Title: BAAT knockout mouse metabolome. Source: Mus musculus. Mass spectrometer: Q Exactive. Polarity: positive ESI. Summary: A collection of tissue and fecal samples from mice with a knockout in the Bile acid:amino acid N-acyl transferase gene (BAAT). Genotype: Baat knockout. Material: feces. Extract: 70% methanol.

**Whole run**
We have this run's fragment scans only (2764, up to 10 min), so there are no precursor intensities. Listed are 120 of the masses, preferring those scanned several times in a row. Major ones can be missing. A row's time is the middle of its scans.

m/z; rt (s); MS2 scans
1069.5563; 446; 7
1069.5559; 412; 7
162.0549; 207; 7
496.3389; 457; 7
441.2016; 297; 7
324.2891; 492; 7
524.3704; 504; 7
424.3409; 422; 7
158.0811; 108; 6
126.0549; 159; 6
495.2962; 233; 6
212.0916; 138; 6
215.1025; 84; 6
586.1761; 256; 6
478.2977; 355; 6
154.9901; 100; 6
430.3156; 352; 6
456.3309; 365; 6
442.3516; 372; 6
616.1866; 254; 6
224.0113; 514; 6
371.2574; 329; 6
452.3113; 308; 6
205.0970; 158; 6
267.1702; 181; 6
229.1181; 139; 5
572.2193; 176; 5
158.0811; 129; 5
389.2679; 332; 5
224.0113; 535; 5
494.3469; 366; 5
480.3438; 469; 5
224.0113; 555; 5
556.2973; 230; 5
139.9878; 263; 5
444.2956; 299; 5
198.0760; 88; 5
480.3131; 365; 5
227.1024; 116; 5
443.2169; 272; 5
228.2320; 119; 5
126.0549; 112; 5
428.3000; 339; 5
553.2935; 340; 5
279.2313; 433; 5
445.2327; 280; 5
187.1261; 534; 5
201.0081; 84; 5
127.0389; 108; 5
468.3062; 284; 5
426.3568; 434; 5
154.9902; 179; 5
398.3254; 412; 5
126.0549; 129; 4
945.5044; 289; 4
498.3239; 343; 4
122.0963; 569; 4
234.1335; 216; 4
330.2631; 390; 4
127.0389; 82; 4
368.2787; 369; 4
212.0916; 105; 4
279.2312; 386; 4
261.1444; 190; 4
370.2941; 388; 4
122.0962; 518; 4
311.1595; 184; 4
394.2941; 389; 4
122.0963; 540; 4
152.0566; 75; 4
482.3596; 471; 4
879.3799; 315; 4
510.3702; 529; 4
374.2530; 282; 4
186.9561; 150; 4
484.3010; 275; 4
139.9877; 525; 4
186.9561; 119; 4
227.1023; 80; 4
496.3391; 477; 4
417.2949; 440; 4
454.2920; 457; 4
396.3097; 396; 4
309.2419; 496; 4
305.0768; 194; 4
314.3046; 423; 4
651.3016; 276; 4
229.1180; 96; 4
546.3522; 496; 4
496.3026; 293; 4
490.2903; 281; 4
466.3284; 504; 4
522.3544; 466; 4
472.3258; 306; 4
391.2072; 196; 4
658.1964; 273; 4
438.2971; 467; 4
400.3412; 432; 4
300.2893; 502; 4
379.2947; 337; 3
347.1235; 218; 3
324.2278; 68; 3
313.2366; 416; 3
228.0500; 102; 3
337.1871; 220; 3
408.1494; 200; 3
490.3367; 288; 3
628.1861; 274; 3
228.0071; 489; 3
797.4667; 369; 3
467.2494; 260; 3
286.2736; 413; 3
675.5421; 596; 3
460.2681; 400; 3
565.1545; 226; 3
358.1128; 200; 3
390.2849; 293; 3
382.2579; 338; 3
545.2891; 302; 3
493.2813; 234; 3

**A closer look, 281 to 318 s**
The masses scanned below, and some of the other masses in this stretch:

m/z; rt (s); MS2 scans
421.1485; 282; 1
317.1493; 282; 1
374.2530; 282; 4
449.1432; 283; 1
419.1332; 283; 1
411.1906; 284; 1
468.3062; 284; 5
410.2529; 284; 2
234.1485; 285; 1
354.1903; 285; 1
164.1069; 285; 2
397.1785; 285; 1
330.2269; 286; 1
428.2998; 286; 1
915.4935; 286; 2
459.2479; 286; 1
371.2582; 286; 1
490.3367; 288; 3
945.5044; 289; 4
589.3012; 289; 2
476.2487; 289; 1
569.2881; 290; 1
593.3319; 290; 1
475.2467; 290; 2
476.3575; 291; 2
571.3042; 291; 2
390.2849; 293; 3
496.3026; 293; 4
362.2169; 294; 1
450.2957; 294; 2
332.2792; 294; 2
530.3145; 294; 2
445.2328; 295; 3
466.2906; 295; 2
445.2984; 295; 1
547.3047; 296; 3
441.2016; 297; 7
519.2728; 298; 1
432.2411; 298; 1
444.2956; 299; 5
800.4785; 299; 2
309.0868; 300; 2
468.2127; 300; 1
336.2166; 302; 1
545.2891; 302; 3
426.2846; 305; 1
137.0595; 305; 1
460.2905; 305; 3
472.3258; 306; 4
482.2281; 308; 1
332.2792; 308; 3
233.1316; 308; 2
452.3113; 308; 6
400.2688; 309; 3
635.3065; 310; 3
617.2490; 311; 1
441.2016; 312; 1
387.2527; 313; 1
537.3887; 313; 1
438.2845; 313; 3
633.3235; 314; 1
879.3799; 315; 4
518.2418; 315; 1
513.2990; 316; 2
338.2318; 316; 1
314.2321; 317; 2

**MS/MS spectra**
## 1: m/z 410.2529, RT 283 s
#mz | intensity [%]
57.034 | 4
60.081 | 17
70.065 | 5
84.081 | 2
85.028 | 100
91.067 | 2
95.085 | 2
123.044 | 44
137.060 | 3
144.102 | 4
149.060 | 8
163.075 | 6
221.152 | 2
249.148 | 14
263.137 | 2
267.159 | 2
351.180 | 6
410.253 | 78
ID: CAR 15:4;O2, C22H35NO6, [M+H]+; acylcarnitine by its class-specific fragments.
Fragment ions:
- m/z 410.253 C22H36NO6+ precursor
- m/z 351.180 C19H27O6+ (C3H9N lost)
- m/z 249.148 C15H21O3+
- m/z 163.075 C10H11O2+
- m/z 149.060 C9H9O2+
- m/z 144.102 C7H14NO2+
- m/z 123.044 C7H7O2+
- m/z 85.028 C4H5O2+
- m/z 70.065 C4H8N+
- m/z 60.081 C3H10N+
- m/z 57.034 C3H5O+

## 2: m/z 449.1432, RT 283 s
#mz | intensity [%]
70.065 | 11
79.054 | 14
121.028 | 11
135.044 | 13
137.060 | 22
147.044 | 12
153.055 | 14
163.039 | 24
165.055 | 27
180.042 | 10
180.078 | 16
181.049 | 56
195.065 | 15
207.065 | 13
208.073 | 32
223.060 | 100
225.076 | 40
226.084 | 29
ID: Formula C22H24O10 ([M+H]+), rings plus double bonds: 11. No structure assigned.
Fragment ions:
- m/z 226.084 C11H14O5+•
- m/z 225.076 C11H13O5+
- m/z 223.060 C11H11O5+
- m/z 208.073 C11H12O4+•
- m/z 207.065 C11H11O4+
- m/z 195.065 C10H11O4+
- m/z 181.049 C9H9O4+
- m/z 180.078 C10H12O3+•
- m/z 180.042 C9H8O4+•
- m/z 165.055 C9H9O3+
- m/z 163.039 C9H7O3+
- m/z 153.055 C8H9O3+
- m/z 147.044 C9H7O2+
- m/z 137.060 C8H9O2+
- m/z 135.044 C8H7O2+
- m/z 121.028 C7H5O2+
- m/z 79.054 C6H7+

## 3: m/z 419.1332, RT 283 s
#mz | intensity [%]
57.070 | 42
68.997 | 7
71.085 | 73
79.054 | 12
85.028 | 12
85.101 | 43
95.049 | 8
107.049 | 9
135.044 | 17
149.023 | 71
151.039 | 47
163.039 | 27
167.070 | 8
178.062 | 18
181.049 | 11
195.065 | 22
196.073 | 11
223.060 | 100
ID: The ion is C21H23O9+. Confidence 0.97.
Fragment ions:
- m/z 223.060 C11H11O5+
- m/z 196.073 C10H12O4+•
- m/z 195.065 C10H11O4+
- m/z 181.049 C9H9O4+
- m/z 178.062 C10H10O3+•
- m/z 167.070 C9H11O3+
- m/z 163.039 C9H7O3+
- m/z 151.039 C8H7O3+
- m/z 149.023 C8H5O3+
- m/z 135.044 C8H7O2+
- m/z 107.049 C7H7O+
- m/z 95.049 C6H7O+
- m/z 85.101 C6H13+
- m/z 85.028 C4H5O2+
- m/z 79.054 C6H7+
- m/z 71.085 C5H11+
- m/z 68.997 C3HO2+
- m/z 57.070 C4H9+

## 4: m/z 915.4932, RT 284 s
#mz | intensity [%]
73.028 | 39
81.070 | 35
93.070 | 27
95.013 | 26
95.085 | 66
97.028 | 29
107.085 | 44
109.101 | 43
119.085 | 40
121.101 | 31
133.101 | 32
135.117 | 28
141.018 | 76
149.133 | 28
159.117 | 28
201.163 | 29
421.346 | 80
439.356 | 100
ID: Likely formula C46H74O18 ([M+H]+, ion C46H75O18+). Confidence 0.97.
Fragment ions:
- m/z 439.356 C30H47O2+
- m/z 421.346 C30H45O+
- m/z 201.163 C15H21+
- m/z 159.117 C12H15+
- m/z 149.133 C11H17+
- m/z 141.018 C6H5O4+
- m/z 135.117 C10H15+
- m/z 133.101 C10H13+
- m/z 121.101 C9H13+
- m/z 119.085 C9H11+
- m/z 109.101 C8H13+
- m/z 107.085 C8H11+
- m/z 97.028 C5H5O2+
- m/z 95.085 C7H11+
- m/z 95.013 C5H3O2+
- m/z 93.070 C7H9+
- m/z 81.070 C6H9+
- m/z 73.028 C3H5O2+

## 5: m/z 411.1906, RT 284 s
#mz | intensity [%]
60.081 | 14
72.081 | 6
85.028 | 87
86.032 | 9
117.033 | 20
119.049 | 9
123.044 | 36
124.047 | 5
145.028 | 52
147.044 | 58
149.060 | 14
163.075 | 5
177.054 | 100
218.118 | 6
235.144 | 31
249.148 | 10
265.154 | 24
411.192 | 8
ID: Likely formula C23H26N2O5 ([M+H]+, ion C23H27N2O5+). Confidence 0.99. Likely class: Cinnamic acids and derivatives.
Fragment ions:
- m/z 411.192 C23H27N2O5+ precursor
- m/z 265.154 C14H21N2O3+
- m/z 249.148 C15H21O3+
- m/z 235.144 C13H19N2O2+
- m/z 218.118 C13H16NO2+
- m/z 177.054 C10H9O3+
- m/z 163.075 C10H11O2+
- m/z 149.060 C9H9O2+
- m/z 147.044 C9H7O2+
- m/z 145.028 C9H5O2+
- m/z 123.044 C7H7O2+
- m/z 119.049 C8H7O+
- m/z 117.033 C8H5O+
- m/z 85.028 C4H5O2+
- m/z 72.081 C4H10N+
- m/z 60.081 C3H10N+
Ranked candidates for C23H26N2O5 [M+H]+:
- 46% COc1cc(C=CC(=O)NCCCCNC(=O)C=Cc2ccc(O)cc2)ccc1O
- 7% Coumaroyl feruloylputrescine, COc1cc(C=CC(=O)N(CCCCN)C(=O)C=Cc2ccc(O)cc2)ccc1O
- 47% something else

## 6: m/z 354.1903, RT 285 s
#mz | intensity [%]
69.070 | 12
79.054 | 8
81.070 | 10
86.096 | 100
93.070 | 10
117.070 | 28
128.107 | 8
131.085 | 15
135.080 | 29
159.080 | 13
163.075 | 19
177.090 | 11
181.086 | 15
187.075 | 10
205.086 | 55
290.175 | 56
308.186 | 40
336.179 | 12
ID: [M+H]+ of C18H27NO6; a weak lead is CCC(C)C(NC(=O)CC1CCC(=O)C1CC=CCC(=O)O)C(=O)O or something close to it. Confidence 0.51. Likely class: Carboxylic acids and derivatives.
Fragment ions:
- m/z 336.179 C18H26NO5+ (H2O lost)
- m/z 308.186 C17H26NO4+ (CH2O2 lost)
- m/z 290.175 C17H24NO3+ (CH2O2 + H2O lost)
- m/z 205.086 C12H13O3+
- m/z 187.075 C12H11O2+
- m/z 181.086 C10H13O3+
- m/z 177.090 C11H13O2+
- m/z 163.075 C10H11O2+
- m/z 159.080 C11H11O+
- m/z 135.080 C9H11O+
- m/z 131.085 C10H11+
- m/z 128.107 C7H14NO+
- m/z 117.070 C9H9+
- m/z 93.070 C7H9+
- m/z 86.096 C5H12N+
- m/z 81.070 C6H9+
- m/z 79.054 C6H7+
- m/z 69.070 C5H9+
Ranked candidates for C18H27NO6 [M+H]+:
- 38% CCC(C)C(NC(=O)CC1CCC(=O)C1CC=CCC(=O)O)C(=O)O
- 62% something else

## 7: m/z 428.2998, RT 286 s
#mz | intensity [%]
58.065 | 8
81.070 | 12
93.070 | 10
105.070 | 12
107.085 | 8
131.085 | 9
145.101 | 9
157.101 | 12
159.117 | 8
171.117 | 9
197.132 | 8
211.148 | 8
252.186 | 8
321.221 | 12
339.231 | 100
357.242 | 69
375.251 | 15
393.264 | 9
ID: Likely formula C23H38O6 ([M+NH4]+, ion C23H42NO6+). Confidence 0.95. Likely class: Steroids and steroid derivatives.
Fragment ions:
- m/z 393.264 C23H37O5+ (H2O + NH3 lost)
- m/z 357.242 C23H33O3+
- m/z 339.231 C23H31O2+
- m/z 211.148 C16H19+
- m/z 197.132 C15H17+
- m/z 171.117 C13H15+
- m/z 159.117 C12H15+
- m/z 157.101 C12H13+
- m/z 145.101 C11H13+
- m/z 131.085 C10H11+
- m/z 107.085 C8H11+
- m/z 105.070 C8H9+
- m/z 93.070 C7H9+
- m/z 81.070 C6H9+

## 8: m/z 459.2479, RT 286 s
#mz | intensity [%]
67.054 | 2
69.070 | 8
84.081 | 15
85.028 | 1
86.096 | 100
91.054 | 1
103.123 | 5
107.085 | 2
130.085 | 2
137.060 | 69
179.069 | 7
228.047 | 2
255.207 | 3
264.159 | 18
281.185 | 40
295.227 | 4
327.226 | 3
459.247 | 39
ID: Likely formula C25H34N2O6 ([M+H]+, ion C25H35N2O6+). Confidence 0.98. Likely class: Phenols.
Fragment ions:
- m/z 459.247 C25H35N2O6+ precursor
- m/z 281.185 C15H25N2O3+
- m/z 264.159 C15H22NO3+
- m/z 179.069 C10H11O3+
- m/z 137.060 C8H9O2+
- m/z 103.123 C5H15N2+
- m/z 86.096 C5H12N+
- m/z 84.081 C5H10N+
- m/z 69.070 C5H9+
Ranked candidates for C25H34N2O6 [M+H]+:
- 16% COc1cc(CCC(=O)NCCCCCNC(=O)CCc2ccc(O)c(OC)c2)ccc1O (in silico)
- 4% COc1ccc(CCC(=O)NCCCCCNC(=O)CCc2ccc(OC)c(O)c2)cc1O (in silico)
- 80% something else

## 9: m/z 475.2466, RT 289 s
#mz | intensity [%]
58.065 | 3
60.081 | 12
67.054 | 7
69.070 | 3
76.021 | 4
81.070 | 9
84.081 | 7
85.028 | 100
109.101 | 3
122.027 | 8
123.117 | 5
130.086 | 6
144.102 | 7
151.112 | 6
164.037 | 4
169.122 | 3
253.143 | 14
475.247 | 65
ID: Ion formula probably C22H39N2O7S+. Confidence 0.79.
Fragment ions:
- m/z 475.247 C22H39N2O7S+ precursor
- m/z 253.143 C14H21O4+
- m/z 164.037 C5H10NO3S+
- m/z 151.112 C10H15O+
- m/z 144.102 C7H14NO2+
- m/z 130.086 C6H12NO2+
- m/z 123.117 C9H15+
- m/z 122.027 C3H8NO2S+
- m/z 85.028 C4H5O2+
- m/z 84.081 C5H10N+
- m/z 81.070 C6H9+
- m/z 67.054 C5H7+
- m/z 60.081 C3H10N+

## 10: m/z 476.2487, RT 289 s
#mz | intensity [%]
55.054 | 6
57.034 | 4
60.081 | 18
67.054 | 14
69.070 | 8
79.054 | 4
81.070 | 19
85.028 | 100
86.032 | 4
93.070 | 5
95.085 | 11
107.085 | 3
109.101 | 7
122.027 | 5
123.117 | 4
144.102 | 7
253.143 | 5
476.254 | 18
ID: Ion formula probably C22H39N2O7S+. What was isolated is the M+1 isotope of that ion. Confidence 0.61.

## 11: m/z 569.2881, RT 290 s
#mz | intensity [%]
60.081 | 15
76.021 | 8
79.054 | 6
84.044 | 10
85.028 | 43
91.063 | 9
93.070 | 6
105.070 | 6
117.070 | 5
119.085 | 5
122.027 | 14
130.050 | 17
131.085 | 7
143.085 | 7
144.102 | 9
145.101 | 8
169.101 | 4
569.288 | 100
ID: Tentative formulas, best first: C28H45N2O8S+ 0.45. Low-mass fragments fit 169.101 C13H13+, 145.101 C11H13+, 144.102 C7H14NO2+, 143.085 C11H11+, 131.085 C10H11+, 130.050 C5H8NO3+, 119.085 C9H11+, 117.070 C9H9+, 105.070 C8H9+, 93.070 C7H9+, 85.028 C4H5O2+, 84.044 C4H6NO+, 79.054 C6H7+, 60.081 C3H10N+.

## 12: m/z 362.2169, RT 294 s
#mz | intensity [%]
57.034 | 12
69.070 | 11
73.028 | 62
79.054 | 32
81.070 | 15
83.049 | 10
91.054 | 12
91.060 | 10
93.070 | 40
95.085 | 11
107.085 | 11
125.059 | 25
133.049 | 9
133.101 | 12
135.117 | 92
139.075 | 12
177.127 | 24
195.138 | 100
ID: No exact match. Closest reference: 2-[2-[(Z)-pent-2-enyl]-3-[3,4,5-trihydroxy-6-(hydroxymethyl)oxan-2-yl]oxycyclopentyl]acetic acid, CCC=CCC1C(CC(=O)O)CCC1OC1OC(CO)C(O)C(O)C1O ([M+NH4]+ 392.2279), shifted by -30.0106 (-CH2O). Formula C17H28O7, [M+NH4]+. Treat the relationship as a lead only.
Fragment ions:
- m/z 195.138 C12H19O2+
- m/z 177.127 C12H17O+
- m/z 139.075 C8H11O2+
- m/z 135.117 C10H15+
- m/z 133.101 C10H13+
- m/z 125.059 C7H9O2+
- m/z 107.085 C8H11+
- m/z 95.085 C7H11+
- m/z 93.070 C7H9+
- m/z 91.054 C7H7+
- m/z 83.049 C5H7O+
- m/z 81.070 C6H9+
- m/z 79.054 C6H7+
- m/z 69.070 C5H9+

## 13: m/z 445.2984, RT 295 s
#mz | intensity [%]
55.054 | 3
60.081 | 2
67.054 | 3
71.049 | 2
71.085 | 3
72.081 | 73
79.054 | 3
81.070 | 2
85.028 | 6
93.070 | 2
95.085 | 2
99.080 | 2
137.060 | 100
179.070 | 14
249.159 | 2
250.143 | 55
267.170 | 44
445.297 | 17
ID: Low-mass fragments fit 85.028 C4H5O2+, 72.081 C4H10N+.

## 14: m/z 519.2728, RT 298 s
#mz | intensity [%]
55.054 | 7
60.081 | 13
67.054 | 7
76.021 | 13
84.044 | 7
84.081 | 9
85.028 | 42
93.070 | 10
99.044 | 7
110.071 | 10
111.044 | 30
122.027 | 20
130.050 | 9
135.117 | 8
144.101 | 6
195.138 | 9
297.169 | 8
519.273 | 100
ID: Tentative formulas, best first: C24H43N2O8S+ 0.24. Low-mass fragments fit 144.101 C7H14NO2+, 135.117 C10H15+, 130.050 C5H8NO3+, 111.044 C6H7O2+, 110.071 C5H8N3+, 99.044 C5H7O2+, 93.070 C7H9+, 85.028 C4H5O2+, 84.081 C5H10N+, 84.044 C4H6NO+, 67.054 C5H7+, 60.081 C3H10N+, 55.054 C4H7+.

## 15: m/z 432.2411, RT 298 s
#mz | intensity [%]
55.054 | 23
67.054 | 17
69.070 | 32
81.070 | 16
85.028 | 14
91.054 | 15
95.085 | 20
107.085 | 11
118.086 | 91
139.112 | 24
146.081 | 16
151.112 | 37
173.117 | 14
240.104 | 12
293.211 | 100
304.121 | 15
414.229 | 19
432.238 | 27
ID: Ion formula probably C21H38NO6S+. Confidence 0.64.
Fragment ions:
- m/z 432.238 C21H38NO6S+ precursor
- m/z 414.229 C21H36NO5S+ (H2O lost)
- m/z 304.121 C13H22NO5S+
- m/z 293.211 C18H29O3+
- m/z 240.104 C12H18NO2S+
- m/z 173.117 C9H17O3+
- m/z 151.112 C10H15O+
- m/z 146.081 C6H12NO3+
- m/z 139.112 C9H15O+
- m/z 118.086 C5H12NO2+
- m/z 107.085 C8H11+
- m/z 95.085 C7H11+
- m/z 91.054 C7H7+
- m/z 85.028 C4H5O2+
- m/z 81.070 C6H9+
- m/z 69.070 C5H9+
- m/z 67.054 C5H7+
- m/z 55.054 C4H7+

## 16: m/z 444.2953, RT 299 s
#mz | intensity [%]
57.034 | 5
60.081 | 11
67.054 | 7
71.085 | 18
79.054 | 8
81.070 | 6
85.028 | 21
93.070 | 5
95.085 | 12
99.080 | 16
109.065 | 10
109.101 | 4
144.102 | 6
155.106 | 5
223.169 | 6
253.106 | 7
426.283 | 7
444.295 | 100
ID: Likely formula C23H41NO7 ([M+H]+, ion C23H42NO7+). Confidence 0.81. Likely class: Fatty Acyls.
Fragment ions:
- m/z 444.295 C23H42NO7+ precursor
- m/z 426.283 C23H40NO6+ (H2O lost)
- m/z 223.169 C14H23O2+
- m/z 155.106 C9H15O2+
- m/z 144.102 C7H14NO2+
- m/z 109.101 C8H13+
- m/z 109.065 C7H9O+
- m/z 99.080 C6H11O+
- m/z 95.085 C7H11+
- m/z 93.070 C7H9+
- m/z 85.028 C4H5O2+
- m/z 81.070 C6H9+
- m/z 79.054 C6H7+
- m/z 71.085 C5H11+
- m/z 67.054 C5H7+
- m/z 60.081 C3H10N+
- m/z 57.034 C3H5O+

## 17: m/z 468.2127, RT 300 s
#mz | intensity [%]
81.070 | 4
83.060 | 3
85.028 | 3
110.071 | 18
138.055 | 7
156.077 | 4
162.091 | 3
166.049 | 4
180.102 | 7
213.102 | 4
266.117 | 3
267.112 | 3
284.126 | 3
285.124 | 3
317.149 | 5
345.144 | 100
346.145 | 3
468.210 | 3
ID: Ion formula probably C25H30N3O6+. Confidence 0.58.
Fragment ions:
- m/z 468.210 C25H30N3O6+ precursor
- m/z 345.144 C18H21N2O5+
- m/z 317.149 C17H21N2O4+
- m/z 213.102 C13H13N2O+
- m/z 180.102 C10H14NO2+
- m/z 166.049 C8H8NO3+
- m/z 138.055 C7H8NO2+
- m/z 110.071 C5H8N3+
Ranked candidates for C25H29N3O6 [M+H]+:
- 34% COc1ccc(NC(=O)NCC2OC(Cc3cc(-c4ccc(OC)cc4)on3)CCC2O)cc1
- 9% COc1ccc(-c2cc(CC3CCC(O)C(CNC(=O)Nc4ccccc4OC)O3)no2)cc1
- 57% something else

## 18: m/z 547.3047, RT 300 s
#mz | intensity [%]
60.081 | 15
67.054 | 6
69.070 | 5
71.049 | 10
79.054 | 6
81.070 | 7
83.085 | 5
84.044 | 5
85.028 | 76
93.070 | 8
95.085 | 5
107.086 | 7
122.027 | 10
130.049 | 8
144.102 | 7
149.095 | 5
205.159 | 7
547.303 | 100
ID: Likely formula C26H43NO8S ([M+NH4]+, ion C26H47N2O8S+). This scan alone may not settle the call. Confidence 0.88.
Fragment ions:
- m/z 547.303 C26H47N2O8S+ precursor
- m/z 205.159 C14H21O+
- m/z 149.095 C10H13O+
- m/z 144.102 C7H14NO2+
- m/z 130.049 C5H8NO3+
- m/z 122.027 C3H8NO2S+
- m/z 107.086 C8H11+
- m/z 95.085 C7H11+
- m/z 93.070 C7H9+
- m/z 85.028 C4H5O2+
- m/z 84.044 C4H6NO+
- m/z 83.085 C6H11+
- m/z 81.070 C6H9+
- m/z 79.054 C6H7+
- m/z 71.049 C4H7O+
- m/z 69.070 C5H9+
- m/z 67.054 C5H7+
- m/z 60.081 C3H10N+

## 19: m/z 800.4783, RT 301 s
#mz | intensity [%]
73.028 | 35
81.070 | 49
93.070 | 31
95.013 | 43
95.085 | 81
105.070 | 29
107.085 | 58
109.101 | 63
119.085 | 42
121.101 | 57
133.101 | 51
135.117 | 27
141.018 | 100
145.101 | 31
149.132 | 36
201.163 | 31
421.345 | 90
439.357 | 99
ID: Likely formula C41H66O14 ([M+NH4]+, ion C41H70NO14+). Confidence 0.98.
Fragment ions:
- m/z 439.357 C30H47O2+
- m/z 421.345 C30H45O+
- m/z 201.163 C15H21+
- m/z 149.132 C11H17+
- m/z 145.101 C11H13+
- m/z 141.018 C6H5O4+
- m/z 135.117 C10H15+
- m/z 133.101 C10H13+
- m/z 121.101 C9H13+
- m/z 119.085 C9H11+
- m/z 109.101 C8H13+
- m/z 107.085 C8H11+
- m/z 105.070 C8H9+
- m/z 95.085 C7H11+
- m/z 95.013 C5H3O2+
- m/z 93.070 C7H9+
- m/z 81.070 C6H9+
- m/z 73.028 C3H5O2+

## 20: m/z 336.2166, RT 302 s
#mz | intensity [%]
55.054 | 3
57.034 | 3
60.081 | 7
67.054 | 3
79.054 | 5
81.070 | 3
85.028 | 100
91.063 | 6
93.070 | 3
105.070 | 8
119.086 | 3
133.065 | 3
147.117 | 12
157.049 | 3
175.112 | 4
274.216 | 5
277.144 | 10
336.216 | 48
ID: The ion is C19H30NO4+. Confidence 1.00. Likely class: Fatty Acyls.
Fragment ions:
- m/z 336.216 C19H30NO4+ precursor
- m/z 277.144 C16H21O4+ (C3H9N lost)
- m/z 274.216 C18H28NO+ (CH2O3 lost)
- m/z 175.112 C12H15O+
- m/z 147.117 C11H15+
- m/z 105.070 C8H9+
- m/z 85.028 C4H5O2+
- m/z 79.054 C6H7+
- m/z 60.081 C3H10N+

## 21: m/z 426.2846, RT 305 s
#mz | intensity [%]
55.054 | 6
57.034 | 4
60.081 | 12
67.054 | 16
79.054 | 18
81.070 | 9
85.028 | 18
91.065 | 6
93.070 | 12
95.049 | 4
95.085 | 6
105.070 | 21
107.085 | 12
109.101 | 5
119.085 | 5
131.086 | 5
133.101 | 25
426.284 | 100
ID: Level 3: CAR 16:3;O2 | C23H39NO6 | [M+H]+.
Fragment ions:
- m/z 426.284 C23H40NO6+ precursor
- m/z 133.101 C10H13+
- m/z 131.086 C10H11+
- m/z 119.085 C9H11+
- m/z 109.101 C8H13+
- m/z 107.085 C8H11+
- m/z 105.070 C8H9+
- m/z 95.085 C7H11+
- m/z 95.049 C6H7O+
- m/z 93.070 C7H9+
- m/z 85.028 C4H5O2+
- m/z 81.070 C6H9+
- m/z 79.054 C6H7+
- m/z 67.054 C5H7+
- m/z 60.081 C3H10N+
- m/z 57.034 C3H5O+
- m/z 55.054 C4H7+

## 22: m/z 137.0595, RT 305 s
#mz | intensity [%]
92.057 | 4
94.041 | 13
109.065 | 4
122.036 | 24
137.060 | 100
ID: The ion is C8H9O2+. Possibly formed in the source. Confidence 1.00.
Fragment ions:
- m/z 137.060 C8H9O2+ precursor
- m/z 122.036 C7H6O2+•
- m/z 109.065 C7H9O+ (CO lost)
- m/z 94.041 C6H6O+•

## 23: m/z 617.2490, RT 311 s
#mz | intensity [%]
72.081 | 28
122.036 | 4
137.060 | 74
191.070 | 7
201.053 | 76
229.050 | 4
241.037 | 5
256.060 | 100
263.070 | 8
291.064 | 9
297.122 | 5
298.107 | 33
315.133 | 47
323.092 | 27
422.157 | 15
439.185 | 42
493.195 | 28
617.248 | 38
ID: Likely formula C34H36N2O9 ([M+H]+, ion C34H37N2O9+). Confidence 0.82.
Fragment ions:
- m/z 617.248 C34H37N2O9+ precursor
- m/z 493.195 C27H29N2O7+
- m/z 439.185 C24H27N2O6+
- m/z 422.157 C21H26O9+•
- m/z 323.092 C19H15O5+
- m/z 315.133 C17H19N2O4+
- m/z 298.107 C17H16NO4+
- m/z 297.122 C17H17N2O3+
- m/z 291.064 C18H11O4+
- m/z 263.070 C17H11O3+
- m/z 256.060 C14H10NO4+
- m/z 191.070 C11H11O3+
- m/z 137.060 C8H9O2+
- m/z 72.081 C4H10N+

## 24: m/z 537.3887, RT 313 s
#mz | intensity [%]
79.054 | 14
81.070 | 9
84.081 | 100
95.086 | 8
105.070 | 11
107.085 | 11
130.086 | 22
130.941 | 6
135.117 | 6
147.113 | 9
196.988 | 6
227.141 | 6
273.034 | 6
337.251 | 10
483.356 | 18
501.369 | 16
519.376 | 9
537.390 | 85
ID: Lys-CA, CC(CCC(=O)NC(CCCCN)C(=O)O)C1CCC2C3C(O)CC4CC(O)CCC4(C)C3CC(O)C12C or a close isomer (C30H52N2O6, [M+H]+). Confidence 0.92. Likely class: Steroids and steroid derivatives.
Fragment ions:
- m/z 537.390 C30H53N2O6+ precursor
- m/z 501.369 C30H49N2O4+ (2 H2O lost)
- m/z 483.356 C30H47N2O3+ (3 H2O lost)
- m/z 147.113 C6H15N2O2+
- m/z 135.117 C10H15+
- m/z 130.086 C6H12NO2+
- m/z 107.085 C8H11+
- m/z 105.070 C8H9+
- m/z 95.086 C7H11+
- m/z 84.081 C5H10N+
- m/z 81.070 C6H9+
- m/z 79.054 C6H7+
Ranked candidates for C30H52N2O6 [M+H]+:
- 29% Lys-CA, CC(CCC(=O)NC(CCCCN)C(=O)O)C1CCC2C3C(O)CC4CC(O)CCC4(C)C3CC(O)C12C
- 71% something else

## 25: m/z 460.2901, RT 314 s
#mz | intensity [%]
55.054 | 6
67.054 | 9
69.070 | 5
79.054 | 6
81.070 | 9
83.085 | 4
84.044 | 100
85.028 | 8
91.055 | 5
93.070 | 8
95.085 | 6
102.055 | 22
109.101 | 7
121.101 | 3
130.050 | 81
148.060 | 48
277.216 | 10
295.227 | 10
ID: Likely formula C23H41NO8 ([M+H]+, ion C23H42NO8+). Confidence 0.94. Likely class: Carboxylic acids and derivatives.
Fragment ions:
- m/z 295.227 C18H31O3+
- m/z 277.216 C18H29O2+
- m/z 148.060 C5H10NO4+
- m/z 130.050 C5H8NO3+
- m/z 109.101 C8H13+
- m/z 102.055 C4H8NO2+
- m/z 95.085 C7H11+
- m/z 93.070 C7H9+
- m/z 91.055 C7H7+
- m/z 85.028 C4H5O2+
- m/z 84.044 C4H6NO+
- m/z 83.085 C6H11+
- m/z 81.070 C6H9+
- m/z 79.054 C6H7+
- m/z 69.070 C5H9+
- m/z 67.054 C5H7+
- m/z 55.054 C4H7+

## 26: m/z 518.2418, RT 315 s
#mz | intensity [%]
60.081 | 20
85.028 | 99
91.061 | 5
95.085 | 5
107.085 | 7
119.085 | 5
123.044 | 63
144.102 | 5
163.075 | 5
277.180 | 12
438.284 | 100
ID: Likely formula C24H39NO9S ([M+H]+, ion C24H40NO9S+). Confidence 0.92. Likely class: Fatty Acyls.
Fragment ions:
- m/z 438.284 C24H40NO6+ (SO3 lost)
- m/z 277.180 C17H25O3+
- m/z 163.075 C10H11O2+
- m/z 144.102 C7H14NO2+
- m/z 123.044 C7H7O2+
- m/z 119.085 C9H11+
- m/z 107.085 C8H11+
- m/z 95.085 C7H11+
- m/z 85.028 C4H5O2+
- m/z 60.081 C3H10N+
Ranked candidates for C24H39NO9S [M+H]+:
- 16% C[N+](C)(C)CC(CC(=O)[O-])OC(=O)CCCCCCCCCCc1cc(O)cc(OS(=O)(=O)O)c1 (in silico)
- 84% something else

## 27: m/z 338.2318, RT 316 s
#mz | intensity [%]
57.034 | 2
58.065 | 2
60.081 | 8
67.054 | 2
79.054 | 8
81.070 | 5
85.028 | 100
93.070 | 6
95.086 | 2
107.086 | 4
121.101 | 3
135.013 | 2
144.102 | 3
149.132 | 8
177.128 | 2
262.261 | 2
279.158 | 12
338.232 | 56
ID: Level 3: CAR 12:3 | C19H31NO4 | [M+H]+.
Fragment ions:
- m/z 338.232 C19H32NO4+ precursor
- m/z 279.158 C16H23O4+ (C3H9N lost)
- m/z 149.132 C11H17+
- m/z 107.086 C8H11+
- m/z 93.070 C7H9+
- m/z 85.028 C4H5O2+
- m/z 81.070 C6H9+
- m/z 79.054 C6H7+
- m/z 60.081 C3H10N+

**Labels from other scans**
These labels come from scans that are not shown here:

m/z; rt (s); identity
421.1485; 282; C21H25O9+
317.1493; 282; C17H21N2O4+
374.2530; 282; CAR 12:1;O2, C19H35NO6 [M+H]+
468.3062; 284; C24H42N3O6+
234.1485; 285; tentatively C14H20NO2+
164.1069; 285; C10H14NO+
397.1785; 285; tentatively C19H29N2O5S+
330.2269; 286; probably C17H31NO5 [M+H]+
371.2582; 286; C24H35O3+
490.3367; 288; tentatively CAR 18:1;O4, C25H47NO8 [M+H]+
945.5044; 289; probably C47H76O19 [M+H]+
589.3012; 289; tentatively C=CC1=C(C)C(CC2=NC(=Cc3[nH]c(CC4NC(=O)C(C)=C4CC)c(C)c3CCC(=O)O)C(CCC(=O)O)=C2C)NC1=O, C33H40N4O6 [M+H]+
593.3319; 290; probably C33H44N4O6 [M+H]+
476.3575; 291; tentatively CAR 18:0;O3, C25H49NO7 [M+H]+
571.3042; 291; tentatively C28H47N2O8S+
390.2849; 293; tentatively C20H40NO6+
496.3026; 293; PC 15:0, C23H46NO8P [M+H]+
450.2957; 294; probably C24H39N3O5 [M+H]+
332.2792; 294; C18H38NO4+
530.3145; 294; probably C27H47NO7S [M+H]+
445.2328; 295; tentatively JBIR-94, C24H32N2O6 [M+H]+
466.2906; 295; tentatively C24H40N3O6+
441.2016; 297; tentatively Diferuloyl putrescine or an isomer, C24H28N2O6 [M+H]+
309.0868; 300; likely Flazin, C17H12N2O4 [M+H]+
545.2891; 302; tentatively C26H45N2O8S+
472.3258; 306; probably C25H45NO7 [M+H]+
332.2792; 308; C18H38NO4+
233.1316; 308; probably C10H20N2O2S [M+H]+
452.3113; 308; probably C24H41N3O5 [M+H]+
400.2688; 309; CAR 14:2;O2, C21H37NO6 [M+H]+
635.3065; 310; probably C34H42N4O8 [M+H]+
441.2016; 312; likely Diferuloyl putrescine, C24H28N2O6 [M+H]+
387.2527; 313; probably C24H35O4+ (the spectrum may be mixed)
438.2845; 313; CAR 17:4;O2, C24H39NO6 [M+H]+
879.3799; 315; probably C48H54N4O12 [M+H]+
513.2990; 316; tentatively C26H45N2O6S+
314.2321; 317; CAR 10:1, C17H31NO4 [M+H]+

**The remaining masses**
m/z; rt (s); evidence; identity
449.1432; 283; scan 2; probably C22H24O10 [M+H]+
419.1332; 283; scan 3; C21H23O9+
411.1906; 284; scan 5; probably C23H26N2O5 [M+H]+
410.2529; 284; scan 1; CAR 15:4;O2, C22H35NO6 [M+H]+
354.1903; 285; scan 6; tentatively CCC(C)C(NC(=O)CC1CCC(=O)C1CC=CCC(=O)O)C(=O)O or an isomer, C18H27NO6 [M+H]+
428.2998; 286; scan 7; probably C23H38O6 [M+NH4]+
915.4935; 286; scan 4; probably C46H74O18 [M+H]+
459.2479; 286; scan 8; probably C25H34N2O6 [M+H]+
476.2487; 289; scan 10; perhaps an isotope peak of C22H39N2O7S+
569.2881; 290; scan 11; unlabelled
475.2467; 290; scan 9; tentatively C22H39N2O7S+
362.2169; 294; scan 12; probably C17H28O7 [M+NH4]+
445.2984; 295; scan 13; unlabelled
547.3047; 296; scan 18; probably C26H43NO8S [M+NH4]+
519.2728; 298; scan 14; unlabelled
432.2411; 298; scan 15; tentatively C21H38NO6S+
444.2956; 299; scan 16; probably C23H41NO7 [M+H]+
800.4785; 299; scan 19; probably C41H66O14 [M+NH4]+
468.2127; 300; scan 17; tentatively C25H30N3O6+
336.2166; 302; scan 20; C19H30NO4+
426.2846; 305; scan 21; CAR 16:3;O2, C23H39NO6 [M+H]+
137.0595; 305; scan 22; C8H9O2+
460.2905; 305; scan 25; probably C23H41NO8 [M+H]+
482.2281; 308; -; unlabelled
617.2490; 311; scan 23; probably C34H36N2O9 [M+H]+
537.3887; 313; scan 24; Lys-CA or an isomer, C30H52N2O6 [M+H]+
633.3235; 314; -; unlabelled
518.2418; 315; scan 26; probably C24H39NO9S [M+H]+
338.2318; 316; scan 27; CAR 12:3, C19H31NO4 [M+H]+